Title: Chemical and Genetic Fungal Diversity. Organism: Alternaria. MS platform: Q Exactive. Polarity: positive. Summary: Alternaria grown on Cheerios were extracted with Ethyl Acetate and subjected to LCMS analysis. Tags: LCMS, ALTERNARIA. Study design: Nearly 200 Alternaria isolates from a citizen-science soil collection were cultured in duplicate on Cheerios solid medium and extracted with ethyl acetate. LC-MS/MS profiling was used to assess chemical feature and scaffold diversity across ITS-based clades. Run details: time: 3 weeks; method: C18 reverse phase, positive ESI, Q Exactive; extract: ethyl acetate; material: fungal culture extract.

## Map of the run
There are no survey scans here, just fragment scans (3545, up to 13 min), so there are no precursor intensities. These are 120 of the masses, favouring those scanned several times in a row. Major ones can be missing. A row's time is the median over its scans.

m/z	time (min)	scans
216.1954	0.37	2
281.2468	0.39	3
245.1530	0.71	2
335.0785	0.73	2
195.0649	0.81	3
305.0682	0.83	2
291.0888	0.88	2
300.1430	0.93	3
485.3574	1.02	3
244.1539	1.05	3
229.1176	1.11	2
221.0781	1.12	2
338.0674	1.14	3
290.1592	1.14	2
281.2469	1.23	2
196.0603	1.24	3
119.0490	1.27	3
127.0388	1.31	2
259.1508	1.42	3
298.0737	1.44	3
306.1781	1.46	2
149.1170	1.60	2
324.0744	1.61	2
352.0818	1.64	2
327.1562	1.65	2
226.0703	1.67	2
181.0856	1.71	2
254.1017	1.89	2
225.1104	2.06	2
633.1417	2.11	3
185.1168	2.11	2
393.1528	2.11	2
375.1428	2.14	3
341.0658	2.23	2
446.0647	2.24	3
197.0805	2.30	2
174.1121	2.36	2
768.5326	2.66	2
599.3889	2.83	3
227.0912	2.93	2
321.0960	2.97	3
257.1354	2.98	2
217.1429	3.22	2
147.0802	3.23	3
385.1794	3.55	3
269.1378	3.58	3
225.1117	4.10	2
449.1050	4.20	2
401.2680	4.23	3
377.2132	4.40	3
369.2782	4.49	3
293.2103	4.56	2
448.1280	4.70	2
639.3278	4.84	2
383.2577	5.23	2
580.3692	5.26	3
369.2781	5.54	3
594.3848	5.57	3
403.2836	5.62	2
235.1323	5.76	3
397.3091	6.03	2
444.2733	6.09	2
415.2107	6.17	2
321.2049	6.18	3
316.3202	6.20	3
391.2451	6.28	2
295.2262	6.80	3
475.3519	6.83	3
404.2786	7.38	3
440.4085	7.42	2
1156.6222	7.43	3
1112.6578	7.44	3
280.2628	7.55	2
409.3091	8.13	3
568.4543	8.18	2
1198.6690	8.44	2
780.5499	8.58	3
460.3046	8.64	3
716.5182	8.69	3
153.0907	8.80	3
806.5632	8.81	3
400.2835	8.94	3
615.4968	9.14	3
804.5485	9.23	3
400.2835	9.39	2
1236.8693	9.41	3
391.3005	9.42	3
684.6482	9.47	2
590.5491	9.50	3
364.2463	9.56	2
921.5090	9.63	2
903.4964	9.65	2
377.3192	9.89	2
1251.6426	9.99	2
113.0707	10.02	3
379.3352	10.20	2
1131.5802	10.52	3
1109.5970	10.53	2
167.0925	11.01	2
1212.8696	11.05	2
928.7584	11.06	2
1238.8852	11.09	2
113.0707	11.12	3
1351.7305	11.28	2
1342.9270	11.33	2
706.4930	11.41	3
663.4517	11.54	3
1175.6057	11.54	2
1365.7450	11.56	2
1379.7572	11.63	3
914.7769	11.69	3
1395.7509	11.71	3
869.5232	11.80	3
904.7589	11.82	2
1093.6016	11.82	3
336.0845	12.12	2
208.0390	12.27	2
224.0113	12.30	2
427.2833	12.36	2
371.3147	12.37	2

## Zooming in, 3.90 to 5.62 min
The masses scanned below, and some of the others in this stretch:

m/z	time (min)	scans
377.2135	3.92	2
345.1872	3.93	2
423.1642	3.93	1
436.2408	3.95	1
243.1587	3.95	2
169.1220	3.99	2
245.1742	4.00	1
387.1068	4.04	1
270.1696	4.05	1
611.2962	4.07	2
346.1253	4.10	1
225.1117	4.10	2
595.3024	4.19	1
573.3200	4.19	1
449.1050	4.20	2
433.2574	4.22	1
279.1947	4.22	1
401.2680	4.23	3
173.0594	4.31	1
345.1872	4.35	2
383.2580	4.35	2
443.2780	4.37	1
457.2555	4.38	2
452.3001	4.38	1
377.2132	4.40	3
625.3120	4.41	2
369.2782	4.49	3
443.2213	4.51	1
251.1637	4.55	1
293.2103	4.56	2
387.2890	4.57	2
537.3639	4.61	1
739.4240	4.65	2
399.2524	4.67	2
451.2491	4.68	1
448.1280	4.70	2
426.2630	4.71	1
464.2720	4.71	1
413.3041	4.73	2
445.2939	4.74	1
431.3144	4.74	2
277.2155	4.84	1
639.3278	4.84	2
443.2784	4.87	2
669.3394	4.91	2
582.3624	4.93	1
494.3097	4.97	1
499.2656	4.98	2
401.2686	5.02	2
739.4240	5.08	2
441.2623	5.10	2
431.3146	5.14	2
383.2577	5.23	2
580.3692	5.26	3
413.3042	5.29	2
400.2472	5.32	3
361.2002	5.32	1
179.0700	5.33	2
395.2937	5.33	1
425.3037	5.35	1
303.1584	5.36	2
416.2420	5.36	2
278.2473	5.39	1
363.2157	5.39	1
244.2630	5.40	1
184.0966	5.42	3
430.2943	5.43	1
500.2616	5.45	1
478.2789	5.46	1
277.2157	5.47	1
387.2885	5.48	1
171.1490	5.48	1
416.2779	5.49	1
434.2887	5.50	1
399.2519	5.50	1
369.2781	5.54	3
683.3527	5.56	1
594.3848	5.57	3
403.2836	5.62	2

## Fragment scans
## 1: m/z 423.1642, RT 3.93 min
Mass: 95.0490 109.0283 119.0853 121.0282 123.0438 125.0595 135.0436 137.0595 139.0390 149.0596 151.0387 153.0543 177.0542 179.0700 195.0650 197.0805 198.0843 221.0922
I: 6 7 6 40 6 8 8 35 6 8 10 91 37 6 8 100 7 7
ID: C21H27O9+; most likely C21H26O9 as [M+H]+. No structure assigned. Confidence 0.82.
Peak assignments:
197.0805 = C10H13O4+
195.0650 = C10H11O4+
179.0700 = C10H11O3+
177.0542 = C10H9O3+
153.0543 = C8H9O3+
151.0387 = C8H7O3+
149.0596 = C9H9O2+
139.0390 = C7H7O3+
137.0595 = C8H9O2+
135.0436 = C8H7O2+
125.0595 = C7H9O2+
123.0438 = C7H7O2+
121.0282 = C7H5O2+
119.0853 = C9H11+
109.0283 = C6H5O2+
95.0490 = C6H7O+

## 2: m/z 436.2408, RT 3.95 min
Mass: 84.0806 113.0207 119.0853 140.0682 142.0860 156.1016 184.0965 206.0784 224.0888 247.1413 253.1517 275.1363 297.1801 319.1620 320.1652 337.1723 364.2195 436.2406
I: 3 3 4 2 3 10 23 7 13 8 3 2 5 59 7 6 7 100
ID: C20H35N3NaO6+; most likely C20H35N3O6 as [M+Na]+. No structure assigned. Confidence 0.97.
Peak assignments:
436.2406 = C20H35N3NaO6+ (precursor)
364.2195 = C17H31N3NaO4+
337.1723 = C15H26N2NaO5+
319.1620 = C15H24N2NaO4+
297.1801 = C15H25N2O4+
253.1517 = C11H22N2NaO3+
247.1413 = C12H20N2NaO2+
224.0888 = C9H15NNaO4+
206.0784 = C9H13NNaO3+
184.0965 = C9H14NO3+
156.1016 = C8H14NO2+
142.0860 = C7H12NO2+
119.0853 = C9H11+
113.0207 = C3H6NaO3+
84.0806 = C5H10N+

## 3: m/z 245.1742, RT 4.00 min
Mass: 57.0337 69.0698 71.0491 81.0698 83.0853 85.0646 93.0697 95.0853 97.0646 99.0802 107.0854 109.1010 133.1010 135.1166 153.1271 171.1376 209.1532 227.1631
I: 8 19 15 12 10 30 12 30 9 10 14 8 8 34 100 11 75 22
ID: C13H25O4+; most likely C13H24O4 as [M+H]+. No structure assigned. Confidence 0.93.
Peak assignments:
227.1631 = C13H23O3+
209.1532 = C13H21O2+
171.1376 = C10H19O2+
153.1271 = C10H17O+
135.1166 = C10H15+
133.1010 = C10H13+
109.1010 = C8H13+
107.0854 = C8H11+
99.0802 = C6H11O+
97.0646 = C6H9O+
95.0853 = C7H11+
93.0697 = C7H9+
85.0646 = C5H9O+
83.0853 = C6H11+
81.0698 = C6H9+
71.0491 = C4H7O+
69.0698 = C5H9+
57.0337 = C3H5O+

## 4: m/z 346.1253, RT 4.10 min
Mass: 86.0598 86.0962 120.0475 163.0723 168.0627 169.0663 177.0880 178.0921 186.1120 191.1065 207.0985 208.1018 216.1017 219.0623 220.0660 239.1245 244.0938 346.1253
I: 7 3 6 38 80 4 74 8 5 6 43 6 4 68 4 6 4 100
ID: C16H21NNaO6+; most likely C16H21NO6 as [M+Na]+. No structure assigned. Confidence 0.93.
Peak assignments:
346.1253 = C16H21NNaO6+ (precursor)
244.0938 = C12H15NNaO3+
219.0623 = C10H12NaO4+
216.1017 = C13H14NO2+
207.0985 = C10H16NaO3+
191.1065 = C12H15O2+
186.1120 = C9H16NO3+
177.0880 = C9H14NaO2+
168.0627 = C6H11NNaO3+
163.0723 = C8H12NaO2+
86.0962 = C5H12N+
86.0598 = C4H8NO+

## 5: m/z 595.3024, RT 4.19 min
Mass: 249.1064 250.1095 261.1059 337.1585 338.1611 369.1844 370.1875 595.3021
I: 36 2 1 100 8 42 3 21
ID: Ion formula C36H44NaO6+; adduct and structure open. This ion alone may not settle the call. Confidence 0.96.
Peak assignments:
595.3021 = C36H44NaO6+ (precursor)
369.1844 = C26H25O2+
337.1585 = C25H21O+

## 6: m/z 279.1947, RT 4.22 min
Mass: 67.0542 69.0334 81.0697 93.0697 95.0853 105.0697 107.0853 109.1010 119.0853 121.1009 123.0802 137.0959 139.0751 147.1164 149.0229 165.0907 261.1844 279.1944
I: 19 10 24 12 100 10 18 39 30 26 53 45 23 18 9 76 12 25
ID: Level 3: related to the [M+H]+ ion of b-Caryophyllene oxide, C=C1CCC2OC2(C)CCC2C1CC2(C)C, with +C2H2O2 (+58.0055 Da). Likely C17H26O3, observed as [M+H]+. The scaffold is a hypothesis.
Peak assignments:
279.1944 = C17H27O3+ (precursor)
261.1844 = C17H25O2+
165.0907 = C10H13O2+
147.1164 = C11H15+
139.0751 = C8H11O2+
137.0959 = C9H13O+
123.0802 = C8H11O+
121.1009 = C9H13+
119.0853 = C9H11+
109.1010 = C8H13+
107.0853 = C8H11+
105.0697 = C8H9+
95.0853 = C7H11+
93.0697 = C7H9+
81.0697 = C6H9+
67.0542 = C5H7+

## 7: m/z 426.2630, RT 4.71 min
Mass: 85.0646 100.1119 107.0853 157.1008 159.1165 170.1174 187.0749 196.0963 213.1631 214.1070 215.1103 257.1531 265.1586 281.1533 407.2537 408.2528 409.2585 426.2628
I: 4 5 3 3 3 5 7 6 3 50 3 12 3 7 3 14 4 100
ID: Ion formula C26H36NO4+; adduct and structure open. Confidence 1.00.
Peak assignments:
426.2628 = C26H36NO4+ (precursor)
408.2528 = C26H34NO3+
281.1533 = C19H21O2+
265.1586 = C19H21O+
257.1531 = C17H21O2+
214.1070 = C10H16NO4+
213.1631 = C16H21+
196.0963 = C10H14NO3+
187.0749 = C12H11O2+
170.1174 = C9H16NO2+
159.1165 = C12H15+
157.1008 = C12H13+
107.0853 = C8H11+
100.1119 = C6H14N+
85.0646 = C5H9O+

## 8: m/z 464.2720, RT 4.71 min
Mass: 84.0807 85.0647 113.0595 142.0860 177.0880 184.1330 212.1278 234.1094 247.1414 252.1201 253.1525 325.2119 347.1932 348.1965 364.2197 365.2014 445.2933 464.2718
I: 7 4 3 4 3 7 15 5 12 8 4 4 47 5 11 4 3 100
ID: C22H39N3NaO6+; most likely C22H39N3O6 as [M+Na]+. No structure assigned. Confidence 0.97.
Peak assignments:
464.2718 = C22H39N3NaO6+ (precursor)
364.2197 = C17H31N3NaO4+
347.1932 = C17H28N2NaO4+
253.1525 = C11H22N2NaO3+
252.1201 = C11H19NNaO4+
247.1414 = C12H20N2NaO2+
234.1094 = C11H17NNaO3+
212.1278 = C11H18NO3+
184.1330 = C10H18NO2+
177.0880 = C9H14NaO2+
142.0860 = C7H12NO2+
113.0595 = C6H9O2+
85.0647 = C5H9O+
84.0807 = C5H10N+

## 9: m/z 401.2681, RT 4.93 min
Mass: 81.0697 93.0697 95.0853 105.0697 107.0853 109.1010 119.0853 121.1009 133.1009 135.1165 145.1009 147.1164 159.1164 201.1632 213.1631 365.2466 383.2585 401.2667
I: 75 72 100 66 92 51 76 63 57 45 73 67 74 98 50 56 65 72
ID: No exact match. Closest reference: Bufalin, CC12CCC(O)CC1CCC1C2CCC2(C)C(c3ccc(=O)oc3)CCC12O ([M+H]+ 387.2530), shifted by +14.0157 (+CH2). Ion C25H37O4+, neutral C25H36O4. Likely change: one more CH2 (methylated form or homolog). The formula is firmer than the structure.
Peak assignments:
401.2667 = C25H37O4+ (precursor)
383.2585 = C25H35O3+
365.2466 = C25H33O2+
213.1631 = C16H21+
201.1632 = C15H21+
159.1164 = C12H15+
147.1164 = C11H15+
145.1009 = C11H13+
135.1165 = C10H15+
133.1009 = C10H13+
121.1009 = C9H13+
119.0853 = C9H11+
109.1010 = C8H13+
107.0853 = C8H11+
105.0697 = C8H9+
95.0853 = C7H11+
93.0697 = C7H9+
81.0697 = C6H9+

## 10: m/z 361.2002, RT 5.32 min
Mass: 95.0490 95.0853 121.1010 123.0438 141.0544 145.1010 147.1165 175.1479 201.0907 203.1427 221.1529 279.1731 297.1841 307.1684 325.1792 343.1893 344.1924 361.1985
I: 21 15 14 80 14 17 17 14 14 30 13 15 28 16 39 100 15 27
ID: Ion formula C21H29O5+; adduct and structure open. Confidence 1.00. Class: Prenol lipids.
Peak assignments:
361.1985 = C21H29O5+ (precursor)
343.1893 = C21H27O4+
325.1792 = C21H25O3+
307.1684 = C21H23O2+
297.1841 = C20H25O2+
279.1731 = C20H23O+
221.1529 = C14H21O2+
203.1427 = C14H19O+
201.0907 = C13H13O2+
175.1479 = C13H19+
147.1165 = C11H15+
145.1010 = C11H13+
141.0544 = C7H9O3+
123.0438 = C7H7O2+
121.1010 = C9H13+
95.0853 = C7H11+
95.0490 = C6H7O+

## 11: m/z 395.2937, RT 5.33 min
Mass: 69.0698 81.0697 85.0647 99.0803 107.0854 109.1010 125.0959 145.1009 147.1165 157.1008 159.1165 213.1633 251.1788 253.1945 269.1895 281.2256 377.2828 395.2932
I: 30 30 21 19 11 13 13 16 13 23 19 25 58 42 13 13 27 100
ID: Ion formula C27H39O2+; adduct and structure open. Confidence 1.00.
Peak assignments:
395.2932 = C27H39O2+ (precursor)
377.2828 = C27H37O+
281.2256 = C21H29+
269.1895 = C19H25O+
253.1945 = C19H25+
251.1788 = C19H23+
213.1633 = C16H21+
159.1165 = C12H15+
157.1008 = C12H13+
147.1165 = C11H15+
145.1009 = C11H13+
125.0959 = C8H13O+
109.1010 = C8H13+
107.0854 = C8H11+
99.0803 = C6H11O+
85.0647 = C5H9O+
81.0697 = C6H9+
69.0698 = C5H9+

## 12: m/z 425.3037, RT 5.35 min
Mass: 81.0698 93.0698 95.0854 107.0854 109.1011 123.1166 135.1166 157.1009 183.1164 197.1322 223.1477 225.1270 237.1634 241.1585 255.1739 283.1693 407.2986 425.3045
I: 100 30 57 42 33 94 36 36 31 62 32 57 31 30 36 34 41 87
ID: Ion formula C28H41O3+; adduct and structure open. Confidence 1.00. Class: Steroids and steroid derivatives.
Peak assignments:
425.3045 = C28H41O3+ (precursor)
283.1693 = C19H23O2+
255.1739 = C18H23O+
241.1585 = C17H21O+
237.1634 = C18H21+
225.1270 = C16H17O+
223.1477 = C17H19+
197.1322 = C15H17+
183.1164 = C14H15+
157.1009 = C12H13+
135.1166 = C10H15+
123.1166 = C9H15+
109.1011 = C8H13+
107.0854 = C8H11+
95.0854 = C7H11+
93.0698 = C7H9+
81.0698 = C6H9+

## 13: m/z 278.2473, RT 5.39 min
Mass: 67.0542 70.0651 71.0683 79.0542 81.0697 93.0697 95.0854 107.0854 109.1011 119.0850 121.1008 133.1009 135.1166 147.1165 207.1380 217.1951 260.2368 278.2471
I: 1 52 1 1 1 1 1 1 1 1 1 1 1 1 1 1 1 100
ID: Ion formula C18H32NO+; adduct and structure open. Confidence 0.99.
Peak assignments:
278.2471 = C18H32NO+ (precursor)
70.0651 = C4H8N+

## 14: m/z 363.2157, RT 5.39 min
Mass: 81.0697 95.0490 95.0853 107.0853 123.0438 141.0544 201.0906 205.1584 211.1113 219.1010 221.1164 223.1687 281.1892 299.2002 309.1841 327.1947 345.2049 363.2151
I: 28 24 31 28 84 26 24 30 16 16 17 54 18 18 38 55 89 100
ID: C21H31O5+; most likely C21H30O5 as [M+H]+. No structure assigned. Confidence 0.97. Class: Prenol lipids.
Peak assignments:
363.2151 = C21H31O5+ (precursor)
345.2049 = C21H29O4+
327.1947 = C21H27O3+
309.1841 = C21H25O2+
299.2002 = C20H27O2+
281.1892 = C20H25O+
223.1687 = C14H23O2+
221.1164 = C13H17O3+
219.1010 = C13H15O3+
205.1584 = C14H21O+
201.0906 = C13H13O2+
141.0544 = C7H9O3+
123.0438 = C7H7O2+
107.0853 = C8H11+
95.0853 = C7H11+
95.0490 = C6H7O+
81.0697 = C6H9+
Ranked candidates for C21H30O5 [M+H]+:
Tricycloalternarene K, CC(CCCC(C)C1=CCC2(C)OC3=C(CC12)C(=O)CCC3O)C(=O)O 0.08
CC(CCCC(C)C1=CCC2(C)OC3=C(CC12)C(=O)C(O)CC3)C(=O)O 0.04
CC(C=O)=CCCC(C)C1=CCC(C)(O)C1CC1=C(O)CCC(O)C1=O 0.03
none of these 0.85

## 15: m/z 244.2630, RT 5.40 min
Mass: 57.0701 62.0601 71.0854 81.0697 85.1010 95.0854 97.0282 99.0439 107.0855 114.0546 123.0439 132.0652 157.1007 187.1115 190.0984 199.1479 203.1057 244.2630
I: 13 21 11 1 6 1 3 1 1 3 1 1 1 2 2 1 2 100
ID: C15H34NO+; most likely C15H33NO as [M+H]+. No structure assigned. Confidence 0.93.
Peak assignments:
244.2630 = C15H34NO+ (precursor)
95.0854 = C7H11+
85.1010 = C6H13+
81.0697 = C6H9+
71.0854 = C5H11+
62.0601 = C2H8NO+
57.0701 = C4H9+
Ranked candidates for C15H33NO [M+H]+:
2-(tridecan-2-ylamino)ethanol, CCCCCCCCCCCC(C)NCCO 0.15
none of these 0.85

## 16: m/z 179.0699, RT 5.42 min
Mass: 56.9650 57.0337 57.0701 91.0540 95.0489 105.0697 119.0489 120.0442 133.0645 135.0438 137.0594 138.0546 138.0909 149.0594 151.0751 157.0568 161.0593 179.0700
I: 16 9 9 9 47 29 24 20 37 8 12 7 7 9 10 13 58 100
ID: C10H11O3+; most likely C10H10O3 as [M+H]+. No structure assigned. Confidence 0.89.
Peak assignments:
179.0700 = C10H11O3+ (precursor)
161.0593 = C10H9O2+
151.0751 = C9H11O2+
149.0594 = C9H9O2+
137.0594 = C8H9O2+
135.0438 = C8H7O2+
133.0645 = C9H9O+
119.0489 = C8H7O+
105.0697 = C8H9+
95.0489 = C6H7O+
91.0540 = C7H7+
57.0337 = C3H5O+

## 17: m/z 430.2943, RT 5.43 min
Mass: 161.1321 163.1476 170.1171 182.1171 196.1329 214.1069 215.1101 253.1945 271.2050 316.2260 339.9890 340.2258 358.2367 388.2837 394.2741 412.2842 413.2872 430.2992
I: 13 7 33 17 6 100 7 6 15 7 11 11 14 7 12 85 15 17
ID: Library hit: C(C)(CC)c1c(O)c(C(=O)C2C3C(C)CC(C)CC3C=CC2C2(C)OC2C)c(O)n1C; C26H39NO4; [M+H]+.
Peak assignments:
430.2992 = C26H40NO4+ (precursor)
412.2842 = C26H38NO3+
394.2741 = C26H36NO2+
388.2837 = C24H38NO3+
358.2367 = C22H32NO3+ from *C1C=CC2CC(C)CC(C)C2C1C(=O)c1c(O)c(C(C)CC)n(C)c1O
340.2258 = C22H30NO2+
316.2260 = C20H30NO2+
214.1069 = C10H16NO4+
196.1329 = C11H18NO2+
182.1171 = C10H16NO2+
170.1171 = C9H16NO2+ from *c1c(O)c(C(C)CC)n(C)c1O
163.1476 = C12H19+
161.1321 = C12H17+

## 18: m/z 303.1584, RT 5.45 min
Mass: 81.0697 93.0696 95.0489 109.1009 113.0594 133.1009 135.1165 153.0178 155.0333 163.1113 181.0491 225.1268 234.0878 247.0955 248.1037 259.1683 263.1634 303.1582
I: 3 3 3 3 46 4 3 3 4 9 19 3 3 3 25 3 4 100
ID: Ion formula C18H23O4+; adduct and structure open. Confidence 0.98.
Peak assignments:
303.1582 = C18H23O4+ (precursor)
259.1683 = C17H23O2+
248.1037 = C14H16O4+•
247.0955 = C14H15O4+
225.1268 = C16H17O+
181.0491 = C9H9O4+
163.1113 = C11H15O+
155.0333 = C7H7O4+
153.0178 = C7H5O4+
135.1165 = C10H15+
133.1009 = C10H13+
113.0594 = C6H9O2+
109.1009 = C8H13+
95.0489 = C6H7O+
93.0696 = C7H9+
81.0697 = C6H9+

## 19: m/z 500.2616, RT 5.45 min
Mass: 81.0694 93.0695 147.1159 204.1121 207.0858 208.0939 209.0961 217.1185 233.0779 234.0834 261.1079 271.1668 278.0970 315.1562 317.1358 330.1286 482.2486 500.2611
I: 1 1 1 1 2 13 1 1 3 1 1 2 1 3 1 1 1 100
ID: C26H39NNaO7+; most likely C26H39NO7 as [M+Na]+. No structure assigned. Confidence 0.94.
Peak assignments:
500.2611 = C26H39NNaO7+ (precursor)
482.2486 = C26H37NNaO6+
317.1358 = C16H22NaO5+
315.1562 = C17H24NaO4+
271.1668 = C16H24NaO2+
233.0779 = C11H14NaO4+
217.1185 = C12H18NaO2+
208.0939 = C9H15NNaO3+
207.0858 = C8H15O6+
147.1159 = C11H15+
93.0695 = C7H9+
81.0694 = C6H9+

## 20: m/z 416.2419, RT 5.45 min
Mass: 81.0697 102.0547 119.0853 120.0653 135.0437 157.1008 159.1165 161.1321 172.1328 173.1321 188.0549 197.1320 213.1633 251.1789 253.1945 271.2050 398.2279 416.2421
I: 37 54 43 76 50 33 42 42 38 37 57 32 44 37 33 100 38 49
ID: Ion formula C24H34NO5+; adduct and structure open. Confidence 0.99.
Peak assignments:
416.2421 = C24H34NO5+ (precursor)
271.2050 = C19H27O+
253.1945 = C19H25+
251.1789 = C19H23+
213.1633 = C16H21+
197.1320 = C15H17+
188.0549 = C7H10NO5+
173.1321 = C13H17+
172.1328 = C9H18NO2+
161.1321 = C12H17+
159.1165 = C12H15+
157.1008 = C12H13+
135.0437 = C8H7O2+
120.0653 = C4H10NO3+
119.0853 = C9H11+
102.0547 = C4H8NO2+
81.0697 = C6H9+

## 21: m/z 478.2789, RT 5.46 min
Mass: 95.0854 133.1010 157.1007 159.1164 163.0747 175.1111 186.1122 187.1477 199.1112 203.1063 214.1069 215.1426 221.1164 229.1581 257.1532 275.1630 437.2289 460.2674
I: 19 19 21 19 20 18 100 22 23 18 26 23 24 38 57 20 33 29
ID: Comes out with scan 19, and the two masses fit one molecule, C26H39NO7, as [M+Na]+ there and [M+H]+ here. The ion is then C26H40NO7+.
Peak assignments:
460.2674 = C26H38NO6+
275.1630 = C17H23O3+
257.1532 = C17H21O2+
229.1581 = C16H21O+
221.1164 = C13H17O3+
215.1426 = C15H19O+
214.1069 = C10H16NO4+
203.1063 = C13H15O2+
199.1112 = C14H15O+
187.1477 = C14H19+
186.1122 = C9H16NO3+
175.1111 = C12H15O+
163.0747 = C10H11O2+
159.1164 = C12H15+
157.1007 = C12H13+
133.1010 = C10H13+
95.0854 = C7H11+
Ranked candidates for C26H39NO7 [M+H]+:
CC(=CC(C)C(=O)CCCC1CC(=O)NC(=O)C1)C1OC(=O)C=CCCCCC(O)C(O)C1C (in silico) 0.05
CC(=CC(C)C(=O)CCCC1CC(=O)NC(=O)C1)C(O)C(C)C(O)CC=CCCC=CC(=O)O 0.04
CC(=CC(C)CCC=CCCC=CC(=O)O)C(O)C(C)C(=O)CC(O)CC1CC(=O)NC(=O)C1 0.04
none of these 0.87

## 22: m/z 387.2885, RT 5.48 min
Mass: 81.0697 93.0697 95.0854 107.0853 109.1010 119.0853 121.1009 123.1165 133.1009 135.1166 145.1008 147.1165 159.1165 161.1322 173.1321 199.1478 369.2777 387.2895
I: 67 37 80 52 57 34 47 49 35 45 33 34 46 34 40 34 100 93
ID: Ion formula C25H39O3+; adduct and structure open. Confidence 1.00. Class: Prenol lipids.
Peak assignments:
387.2895 = C25H39O3+ (precursor)
369.2777 = C25H37O2+
199.1478 = C15H19+
173.1321 = C13H17+
161.1322 = C12H17+
159.1165 = C12H15+
147.1165 = C11H15+
145.1008 = C11H13+
135.1166 = C10H15+
133.1009 = C10H13+
123.1165 = C9H15+
121.1009 = C9H13+
119.0853 = C9H11+
109.1010 = C8H13+
107.0853 = C8H11+
95.0854 = C7H11+
93.0697 = C7H9+
81.0697 = C6H9+

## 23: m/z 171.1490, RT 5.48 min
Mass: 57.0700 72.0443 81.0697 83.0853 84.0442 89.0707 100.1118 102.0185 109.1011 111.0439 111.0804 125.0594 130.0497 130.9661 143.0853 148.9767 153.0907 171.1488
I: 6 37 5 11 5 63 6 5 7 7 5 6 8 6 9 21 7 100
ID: C9H19N2O+; most likely C9H18N2O as [M+H]+. No structure assigned. Confidence 0.95.
Peak assignments:
171.1488 = C9H19N2O+ (precursor)
111.0804 = C7H11O+
109.1011 = C8H13+
100.1118 = C6H14N+
89.0707 = C3H9N2O+
84.0442 = C4H6NO+
83.0853 = C6H11+
81.0697 = C6H9+
72.0443 = C3H6NO+
57.0700 = C4H9+

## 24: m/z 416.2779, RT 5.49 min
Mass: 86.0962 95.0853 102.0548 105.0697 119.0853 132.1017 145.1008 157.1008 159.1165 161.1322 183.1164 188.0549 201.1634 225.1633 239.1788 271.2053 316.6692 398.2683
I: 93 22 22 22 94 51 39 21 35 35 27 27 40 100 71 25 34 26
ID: Ion formula C25H38NO4+; adduct and structure open. Confidence 0.98.
Peak assignments:
398.2683 = C25H36NO3+
271.2053 = C19H27O+
239.1788 = C18H23+
225.1633 = C17H21+
201.1634 = C15H21+
183.1164 = C14H15+
161.1322 = C12H17+
159.1165 = C12H15+
157.1008 = C12H13+
145.1008 = C11H13+
132.1017 = C6H14NO2+
119.0853 = C9H11+
105.0697 = C8H9+
102.0548 = C4H8NO2+
95.0853 = C7H11+
86.0962 = C5H12N+

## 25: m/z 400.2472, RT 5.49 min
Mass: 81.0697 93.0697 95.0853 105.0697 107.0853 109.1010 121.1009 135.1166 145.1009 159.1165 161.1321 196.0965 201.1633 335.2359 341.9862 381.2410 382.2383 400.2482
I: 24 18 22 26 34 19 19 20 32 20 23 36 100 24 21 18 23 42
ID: Ion formula C24H34NO4+; adduct and structure open. Confidence 1.00.
Peak assignments:
400.2482 = C24H34NO4+ (precursor)
382.2383 = C24H32NO3+
201.1633 = C15H21+
196.0965 = C10H14NO3+
161.1321 = C12H17+
159.1165 = C12H15+
145.1009 = C11H13+
135.1166 = C10H15+
121.1009 = C9H13+
109.1010 = C8H13+
107.0853 = C8H11+
105.0697 = C8H9+
95.0853 = C7H11+
93.0697 = C7H9+
81.0697 = C6H9+
Ranked candidates for C24H33NO4 [M+H]+:
CC=CC=CC1C=CC2CC(C)CCC2C1(C)C(=O)C1C(=O)NC(C(C)O)C1=O 0.11
none of these 0.89

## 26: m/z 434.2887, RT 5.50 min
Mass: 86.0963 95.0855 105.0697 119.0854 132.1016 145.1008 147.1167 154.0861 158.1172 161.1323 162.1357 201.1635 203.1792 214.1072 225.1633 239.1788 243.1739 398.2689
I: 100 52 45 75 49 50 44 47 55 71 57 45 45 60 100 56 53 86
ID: Ion formula probably C25H40NO5+. Confidence 0.77.
Peak assignments:
398.2689 = C25H36NO3+
243.1739 = C17H23O+
239.1788 = C18H23+
225.1633 = C17H21+
214.1072 = C10H16NO4+
203.1792 = C15H23+
201.1635 = C15H21+
161.1323 = C12H17+
158.1172 = C8H16NO2+
154.0861 = C8H12NO2+
147.1167 = C11H15+
145.1008 = C11H13+
132.1016 = C6H14NO2+
119.0854 = C9H11+
105.0697 = C8H9+
95.0855 = C7H11+
86.0963 = C5H12N+

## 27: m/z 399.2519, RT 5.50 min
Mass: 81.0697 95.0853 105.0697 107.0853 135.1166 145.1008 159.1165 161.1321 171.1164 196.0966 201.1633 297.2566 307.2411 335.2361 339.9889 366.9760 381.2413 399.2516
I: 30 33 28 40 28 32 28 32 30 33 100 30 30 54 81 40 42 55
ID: Ion formula C25H35O4+; adduct and structure open. Confidence 0.99.
Peak assignments:
399.2516 = C25H35O4+ (precursor)
381.2413 = C25H33O3+
335.2361 = C24H31O+
307.2411 = C23H31+
297.2566 = C22H33+
201.1633 = C15H21+
171.1164 = C13H15+
161.1321 = C12H17+
159.1165 = C12H15+
145.1008 = C11H13+
135.1166 = C10H15+
107.0853 = C8H11+
105.0697 = C8H9+
95.0853 = C7H11+
81.0697 = C6H9+

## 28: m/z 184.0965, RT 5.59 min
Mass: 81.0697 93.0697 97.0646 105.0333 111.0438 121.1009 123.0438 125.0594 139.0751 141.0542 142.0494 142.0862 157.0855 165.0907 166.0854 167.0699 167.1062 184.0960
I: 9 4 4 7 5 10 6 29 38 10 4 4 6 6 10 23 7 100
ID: C9H14NO3+; most likely C9H13NO3 as [M+H]+. No structure assigned. Confidence 0.93.
Peak assignments:
184.0960 = C9H14NO3+ (precursor)
167.0699 = C9H11O3+
166.0854 = C9H12NO2+
157.0855 = C8H13O3+
142.0862 = C7H12NO2+
142.0494 = C6H8NO3+
141.0542 = C7H9O3+
139.0751 = C8H11O2+
125.0594 = C7H9O2+
123.0438 = C7H7O2+
111.0438 = C6H7O2+
105.0333 = C7H5O+
97.0646 = C6H9O+
93.0697 = C7H9+
81.0697 = C6H9+
Ranked candidates for C9H13NO3 [M+H]+:
3-Aipta, CC(=O)C1=C(O)C(C(C)C)NC1=O 0.20
none of these 0.80

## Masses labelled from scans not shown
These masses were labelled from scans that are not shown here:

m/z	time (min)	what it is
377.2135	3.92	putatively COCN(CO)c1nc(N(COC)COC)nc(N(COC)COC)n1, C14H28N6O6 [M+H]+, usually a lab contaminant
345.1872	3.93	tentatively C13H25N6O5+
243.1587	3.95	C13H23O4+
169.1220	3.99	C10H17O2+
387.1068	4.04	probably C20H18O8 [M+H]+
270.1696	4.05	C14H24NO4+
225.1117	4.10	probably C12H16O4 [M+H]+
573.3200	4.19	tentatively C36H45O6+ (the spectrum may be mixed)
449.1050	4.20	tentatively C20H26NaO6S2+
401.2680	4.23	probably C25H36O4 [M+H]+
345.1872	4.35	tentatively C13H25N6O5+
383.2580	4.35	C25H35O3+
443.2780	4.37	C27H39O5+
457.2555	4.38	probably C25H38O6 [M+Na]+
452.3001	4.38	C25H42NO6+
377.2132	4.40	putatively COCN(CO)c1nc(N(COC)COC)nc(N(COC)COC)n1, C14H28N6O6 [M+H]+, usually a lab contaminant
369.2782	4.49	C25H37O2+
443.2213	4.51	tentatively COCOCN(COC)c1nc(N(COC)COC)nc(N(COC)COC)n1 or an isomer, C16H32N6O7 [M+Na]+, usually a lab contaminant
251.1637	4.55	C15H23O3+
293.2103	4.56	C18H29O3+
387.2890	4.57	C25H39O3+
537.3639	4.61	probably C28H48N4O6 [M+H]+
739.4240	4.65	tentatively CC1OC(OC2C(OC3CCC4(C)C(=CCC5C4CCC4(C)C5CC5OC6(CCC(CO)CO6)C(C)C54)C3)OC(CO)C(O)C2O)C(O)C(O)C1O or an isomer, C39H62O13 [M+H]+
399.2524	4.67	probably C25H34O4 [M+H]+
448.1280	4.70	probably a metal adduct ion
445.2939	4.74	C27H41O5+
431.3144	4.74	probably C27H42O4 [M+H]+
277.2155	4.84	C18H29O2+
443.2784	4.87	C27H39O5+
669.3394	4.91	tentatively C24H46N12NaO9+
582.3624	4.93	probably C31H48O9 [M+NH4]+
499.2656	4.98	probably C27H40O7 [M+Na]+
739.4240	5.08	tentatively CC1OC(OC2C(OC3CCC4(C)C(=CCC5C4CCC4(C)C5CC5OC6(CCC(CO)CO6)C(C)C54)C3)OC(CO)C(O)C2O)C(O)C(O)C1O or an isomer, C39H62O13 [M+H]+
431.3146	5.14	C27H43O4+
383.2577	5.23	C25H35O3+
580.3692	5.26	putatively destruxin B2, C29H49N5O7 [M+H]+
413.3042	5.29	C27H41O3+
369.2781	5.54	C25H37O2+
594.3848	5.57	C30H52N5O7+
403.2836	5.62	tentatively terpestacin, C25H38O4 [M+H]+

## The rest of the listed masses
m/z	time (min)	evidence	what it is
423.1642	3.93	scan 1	probably C21H26O9 [M+H]+
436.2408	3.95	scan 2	probably C20H35N3O6 [M+Na]+
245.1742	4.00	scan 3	probably C13H24O4 [M+H]+
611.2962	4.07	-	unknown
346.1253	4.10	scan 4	probably C16H21NO6 [M+Na]+
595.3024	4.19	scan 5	probably C36H44NaO6+
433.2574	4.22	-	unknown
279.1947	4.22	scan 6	probably C17H26O3 [M+H]+
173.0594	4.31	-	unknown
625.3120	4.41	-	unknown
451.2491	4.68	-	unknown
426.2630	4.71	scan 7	C26H36NO4+
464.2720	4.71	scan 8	probably C22H39N3O6 [M+Na]+
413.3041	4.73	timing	probably [M+H-H2O]+ of the molecule that gives 431.3144 (C27H42O4)
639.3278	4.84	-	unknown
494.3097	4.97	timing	probably [M+NH4]+ of the molecule that gives 499.2656 (C27H40O7)
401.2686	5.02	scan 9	probably C25H36O4 [M+H]+
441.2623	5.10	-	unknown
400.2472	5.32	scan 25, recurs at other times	C24H34NO4+ (perhaps background, or a peak's tail)
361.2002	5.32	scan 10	C21H29O5+
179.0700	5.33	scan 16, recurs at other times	probably C10H10O3 [M+H]+ (perhaps background, or a peak's tail)
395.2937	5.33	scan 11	C27H39O2+
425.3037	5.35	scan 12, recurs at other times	C28H41O3+ (perhaps background, or a peak's tail)
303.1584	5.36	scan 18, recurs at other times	C18H23O4+ (perhaps background, or a peak's tail)
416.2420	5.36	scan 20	C24H34NO5+
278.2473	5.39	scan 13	C18H32NO+
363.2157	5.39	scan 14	probably C21H30O5 [M+H]+
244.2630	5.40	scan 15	probably C15H33NO [M+H]+
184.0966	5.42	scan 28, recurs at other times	probably C9H13NO3 [M+H]+ (perhaps background, or a peak's tail)
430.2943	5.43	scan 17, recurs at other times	putatively CCC(C)c1c(O)c(C(=O)C2C3C(C)CC(C)CC3C=CC2C2(C)OC2C)c(O)n1C, C26H39NO4 [M+H]+ (perhaps background, or a peak's tail)
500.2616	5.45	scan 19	probably C26H39NO7 [M+Na]+
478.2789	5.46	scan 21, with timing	probably [M+H]+ of the molecule that gives 500.2616 (C26H39NO7)
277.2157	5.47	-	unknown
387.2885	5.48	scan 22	C25H39O3+
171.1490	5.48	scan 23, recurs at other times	probably C9H18N2O [M+H]+ (perhaps background, or a peak's tail)
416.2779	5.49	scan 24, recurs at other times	C25H38NO4+ (perhaps background, or a peak's tail)
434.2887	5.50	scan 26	tentatively C25H40NO5+
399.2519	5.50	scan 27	C25H35O4+
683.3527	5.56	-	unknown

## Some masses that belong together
- At 4.74 min, 2 masses probably come from one molecule, C27H42O4: 431.3144 [M+H]+ and 413.3041 [M+H-H2O]+.
- At 4.98 min, 2 masses probably come from one molecule, C27H40O7: 499.2656 [M+Na]+ and 494.3097 [M+NH4]+.
- At 5.45 min, 2 masses probably come from one molecule, C26H39NO7: 500.2616 [M+Na]+ and 478.2789 [M+H]+.